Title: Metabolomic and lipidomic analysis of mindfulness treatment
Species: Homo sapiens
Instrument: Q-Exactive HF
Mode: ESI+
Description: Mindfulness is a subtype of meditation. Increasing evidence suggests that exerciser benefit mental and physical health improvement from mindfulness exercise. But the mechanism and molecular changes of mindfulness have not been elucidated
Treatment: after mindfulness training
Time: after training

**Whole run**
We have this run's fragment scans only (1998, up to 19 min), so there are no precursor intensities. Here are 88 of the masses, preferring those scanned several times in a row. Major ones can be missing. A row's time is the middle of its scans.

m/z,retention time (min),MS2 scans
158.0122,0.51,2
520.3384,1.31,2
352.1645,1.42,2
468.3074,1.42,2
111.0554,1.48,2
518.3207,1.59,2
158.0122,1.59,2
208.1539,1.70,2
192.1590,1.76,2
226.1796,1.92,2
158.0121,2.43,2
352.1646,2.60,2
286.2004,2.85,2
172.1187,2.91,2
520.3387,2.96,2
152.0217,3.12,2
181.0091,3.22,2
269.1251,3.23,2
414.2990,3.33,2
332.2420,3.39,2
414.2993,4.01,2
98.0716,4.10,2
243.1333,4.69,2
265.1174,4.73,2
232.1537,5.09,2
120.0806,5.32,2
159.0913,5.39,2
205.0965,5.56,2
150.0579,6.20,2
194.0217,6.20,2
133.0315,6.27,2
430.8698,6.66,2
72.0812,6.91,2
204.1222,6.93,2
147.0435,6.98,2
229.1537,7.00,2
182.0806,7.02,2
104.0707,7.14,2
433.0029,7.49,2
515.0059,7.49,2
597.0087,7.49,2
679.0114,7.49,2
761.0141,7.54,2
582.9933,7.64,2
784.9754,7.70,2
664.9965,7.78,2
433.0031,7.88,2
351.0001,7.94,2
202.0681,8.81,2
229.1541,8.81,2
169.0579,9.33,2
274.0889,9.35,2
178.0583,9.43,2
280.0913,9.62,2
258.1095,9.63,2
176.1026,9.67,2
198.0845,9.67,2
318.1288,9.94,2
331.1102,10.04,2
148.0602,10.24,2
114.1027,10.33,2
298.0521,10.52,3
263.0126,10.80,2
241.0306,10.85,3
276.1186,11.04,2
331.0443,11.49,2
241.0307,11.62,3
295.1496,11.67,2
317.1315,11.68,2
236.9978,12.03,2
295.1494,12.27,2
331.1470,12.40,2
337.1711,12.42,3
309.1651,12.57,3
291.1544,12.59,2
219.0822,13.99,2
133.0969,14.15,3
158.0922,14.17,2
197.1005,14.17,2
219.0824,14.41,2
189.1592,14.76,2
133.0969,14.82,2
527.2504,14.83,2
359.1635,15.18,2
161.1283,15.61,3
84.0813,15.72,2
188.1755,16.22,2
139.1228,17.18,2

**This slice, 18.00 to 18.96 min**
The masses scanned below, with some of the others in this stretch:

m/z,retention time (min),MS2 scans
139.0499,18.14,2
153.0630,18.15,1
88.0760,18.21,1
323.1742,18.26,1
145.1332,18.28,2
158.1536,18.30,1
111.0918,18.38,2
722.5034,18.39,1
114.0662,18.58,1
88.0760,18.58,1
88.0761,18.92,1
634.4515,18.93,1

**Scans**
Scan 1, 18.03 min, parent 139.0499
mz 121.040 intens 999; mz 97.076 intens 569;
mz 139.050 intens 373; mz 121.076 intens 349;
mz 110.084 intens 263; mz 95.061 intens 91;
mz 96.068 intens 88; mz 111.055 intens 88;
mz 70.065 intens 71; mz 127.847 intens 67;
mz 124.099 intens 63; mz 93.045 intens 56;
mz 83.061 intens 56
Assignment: Ion C6H7N2O2+, likely [M+H]+ of C6H6N2O2; structure open.

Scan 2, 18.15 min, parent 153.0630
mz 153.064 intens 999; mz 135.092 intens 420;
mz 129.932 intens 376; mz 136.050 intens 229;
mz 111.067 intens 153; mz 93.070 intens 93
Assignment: By mass alone: 93.070 C7H9+. No formula scored well. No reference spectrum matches.

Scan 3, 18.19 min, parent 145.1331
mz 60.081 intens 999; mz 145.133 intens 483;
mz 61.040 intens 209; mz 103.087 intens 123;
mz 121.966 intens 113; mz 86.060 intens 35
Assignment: [M+H]+ of C7H16N2O; a weak lead is 1,3-Dipropan-2-ylurea, CC(C)NC(=O)NC(C)C or something close to it. Confidence 0.63.
Fragment ions:
145.133 = precursor
103.087 = C4H11N2O+ loss of C3H6
60.081 = C3H10N+ loss of C4H7NO
Structure candidates for C7H16N2O [M+H]+, most likely first:
50% 1,3-Dipropan-2-ylurea, CC(C)NC(=O)NC(C)C
50% none of these

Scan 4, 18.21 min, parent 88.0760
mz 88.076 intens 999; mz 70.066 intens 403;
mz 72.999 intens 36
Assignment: Ion formula C4H10NO+; adduct and structure open. Confidence 0.92.
Fragment ions:
88.076 = precursor
70.066 = C4H8N+ loss of H2O
Structure candidates, most likely first:
28% Diethanolamine, OCCNCCO as [M+H-H2O]+
5% 1,2-dimethylaziridin-2-ol, CN1CC1(C)O as [M+H]+
4% 2-(1-Aziridinyl)ethanol, OCCN1CC1 as [M+H]+
63% none of these

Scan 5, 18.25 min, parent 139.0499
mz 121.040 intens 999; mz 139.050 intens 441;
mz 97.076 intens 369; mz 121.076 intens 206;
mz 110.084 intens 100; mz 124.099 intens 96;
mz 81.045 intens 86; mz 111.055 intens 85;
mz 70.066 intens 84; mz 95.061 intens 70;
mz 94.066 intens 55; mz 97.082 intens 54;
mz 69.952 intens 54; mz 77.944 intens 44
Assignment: Ion C6H7N2O2+, likely [M+H]+ of C6H6N2O2; structure open. Confidence 0.97.
Fragment ions:
139.050 = precursor
121.040 = C6H5N2O+ loss of H2O
111.055 = C5H7N2O+ loss of CO
95.061 = C5H7N2+ loss of CO2
81.045 = C4H5N2+ loss of C2H2O2
Structure candidates for C6H6N2O2 [M+H]+, most likely first:
42% 2-aminonicotinic acid, Nc1ncccc1C(=O)O
12% Urocanic acid, O=C(O)C=Cc1cnc[nH]1
46% none of these

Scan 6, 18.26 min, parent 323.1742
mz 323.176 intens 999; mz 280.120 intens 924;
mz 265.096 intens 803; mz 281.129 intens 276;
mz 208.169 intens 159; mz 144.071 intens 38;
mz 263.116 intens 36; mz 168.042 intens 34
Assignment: Likely 1,4-Bis(N-isopropylamino)anthraquinone, CC(C)Nc1ccc(NC(C)C)c2c1C(=O)c1ccccc1C2=O (C20H22N2O2, [M+H]+). Confidence 0.82. Likely class: Anthracenes.
Fragment ions:
323.176 = precursor
281.129 = C17H17N2O2+ loss of C3H6
280.120 = C17H16N2O2+•
Structure candidates for C20H22N2O2 [M+H]+, most likely first:
82% 1,4-Bis(N-isopropylamino)anthraquinone, CC(C)Nc1ccc(NC(C)C)c2c1C(=O)c1ccccc1C2=O
18% none of these

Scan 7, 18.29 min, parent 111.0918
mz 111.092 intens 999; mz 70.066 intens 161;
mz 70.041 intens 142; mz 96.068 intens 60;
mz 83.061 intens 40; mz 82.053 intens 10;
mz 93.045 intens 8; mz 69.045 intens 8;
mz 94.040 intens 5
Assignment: Ion formula probably C6H11N2+. Confidence 0.80.
Fragment ions:
111.092 = precursor
83.061 = C4H7N2+ loss of C2H4
70.066 = C4H8N+ loss of C2H3N
69.045 = C3H5N2+ loss of C3H6

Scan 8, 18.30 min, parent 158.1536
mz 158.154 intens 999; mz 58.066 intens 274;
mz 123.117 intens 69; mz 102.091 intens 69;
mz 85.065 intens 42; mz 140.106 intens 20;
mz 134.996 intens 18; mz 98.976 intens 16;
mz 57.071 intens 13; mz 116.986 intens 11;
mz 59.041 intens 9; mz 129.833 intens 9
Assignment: Likely 2,2,6,6-Tetramethyl-4-piperidinol, CC1(C)CC(O)CC(C)(C)N1 (C9H19NO, [M+H]+). Confidence 0.76.
Fragment ions:
158.154 = precursor
123.117 = C9H15+ loss of H2O + NH3
102.091 = C5H12NO+ loss of C4H8
85.065 = C5H9O+ loss of C4H11N
58.066 = C3H8N+ loss of C6H12O
57.071 = C4H9+ loss of C5H11NO
Structure candidates for C9H19NO [M+H]+, most likely first:
76% 2,2,6,6-Tetramethyl-4-piperidinol, CC1(C)CC(O)CC(C)(C)N1
24% none of these

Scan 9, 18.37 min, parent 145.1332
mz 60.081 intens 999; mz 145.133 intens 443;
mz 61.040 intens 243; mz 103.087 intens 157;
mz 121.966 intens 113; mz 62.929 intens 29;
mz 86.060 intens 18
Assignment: [M+H]+ of C7H16N2O; a weak lead is 1,3-Dipropan-2-ylurea, CC(C)NC(=O)NC(C)C or something close to it. Confidence 0.63. Likely class: Organic carbonic acids and derivatives.
Fragment ions:
145.133 = precursor
103.087 = C4H11N2O+ loss of C3H6
60.081 = C3H10N+ loss of C4H7NO
Structure candidates for C7H16N2O [M+H]+, most likely first:
50% 1,3-Dipropan-2-ylurea, CC(C)NC(=O)NC(C)C
50% none of these

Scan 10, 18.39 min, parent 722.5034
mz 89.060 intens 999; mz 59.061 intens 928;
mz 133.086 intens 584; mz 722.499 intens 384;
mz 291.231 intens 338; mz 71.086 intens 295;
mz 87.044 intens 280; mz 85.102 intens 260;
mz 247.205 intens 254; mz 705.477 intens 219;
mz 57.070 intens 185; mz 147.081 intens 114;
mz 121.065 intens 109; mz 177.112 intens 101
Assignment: [M+NH4]+ of C37H68O12; a weak lead is CCCCCCCCCc1ccc(OCCOCCOCCOCCOCCOCCOCCOCCOCCOCCOCCO)cc1 or something close to it. Confidence 0.53.
Fragment ions:
722.499 = precursor
705.477 = C37H69O12+ loss of NH3
291.231 = C19H31O2+
247.205 = C17H27O+
177.112 = C8H17O4+
147.081 = C10H11O+
133.086 = C6H13O3+
121.065 = C8H9O+
89.060 = C4H9O2+
87.044 = C4H7O2+
85.102 = C6H13+
71.086 = C5H11+
57.070 = C4H9+
Structure candidates for C37H68O12 [M+NH4]+, most likely first:
26% CCCCCCCCCc1ccc(OCCOCCOCCOCCOCCOCCOCCOCCOCCOCCOCCO)cc1
11% CCCCCCC(C)(C)c1ccc(OCCOCCOCCOCCOCCOCCOCCOCCOCCOCCOCCO)cc1
7% CCC(C)CCC(CC)c1ccc(OCCOCCOCCOCCOCCOCCOCCOCCOCCOCCOCCO)cc1
56% none of these

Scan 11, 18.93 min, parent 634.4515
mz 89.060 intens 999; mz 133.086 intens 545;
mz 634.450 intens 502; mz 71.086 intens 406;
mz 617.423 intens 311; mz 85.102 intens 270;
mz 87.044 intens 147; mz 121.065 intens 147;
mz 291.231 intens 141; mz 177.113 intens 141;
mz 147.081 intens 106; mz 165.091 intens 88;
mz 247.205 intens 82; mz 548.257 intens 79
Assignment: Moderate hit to Nonoxynol-9, CCCCCCCCCc1ccc(OCCOCCOCCOCCOCCOCCOCCOCCOCCO)cc1; C33H60O10 as [M+NH4]+. The formula is firmer than the structure.
Fragment ions:
634.450 = precursor
177.113 = C8H17O4+
165.091 = C10H13O2+
147.081 = C10H11O+
133.086 = C6H13O3+
121.065 = C8H9O+
89.060 = C4H9O2+
87.044 = C4H7O2+
85.102 = C6H13+
71.086 = C5H11+

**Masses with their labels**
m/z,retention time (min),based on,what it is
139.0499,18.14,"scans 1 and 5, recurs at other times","probably C6H6N2O2 [M+H]+ (perhaps background, or a peak's tail)"
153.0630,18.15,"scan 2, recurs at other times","unassigned (perhaps background, or a peak's tail)"
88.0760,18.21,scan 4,C4H10NO+
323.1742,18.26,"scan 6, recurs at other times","likely 1,4-Bis(N-isopropylamino)anthraquinone, C20H22N2O2 [M+H]+, usually a lab contaminant (perhaps background, or a peak's tail)"
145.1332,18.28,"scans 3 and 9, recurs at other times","tentatively 1,3-Dipropan-2-ylurea or an isomer, C7H16N2O [M+H]+, usually a lab contaminant (perhaps background, or a peak's tail)"
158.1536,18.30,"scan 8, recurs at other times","likely 2,2,6,6-Tetramethyl-4-piperidinol, C9H19NO [M+H]+, usually a lab contaminant (perhaps background, or a peak's tail)"
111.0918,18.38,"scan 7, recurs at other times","tentatively C6H11N2+ (perhaps background, or a peak's tail)"
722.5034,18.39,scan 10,"tentatively CCCCCCCCCc1ccc(OCCOCCOCCOCCOCCOCCOCCOCCOCCOCCOCCO)cc1 or an isomer, C37H68O12 [M+NH4]+, usually a lab contaminant"
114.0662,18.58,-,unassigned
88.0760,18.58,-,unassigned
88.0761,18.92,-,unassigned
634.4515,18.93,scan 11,"tentatively Nonoxynol-9 or an isomer, C33H60O10 [M+NH4]+, usually a lab contaminant"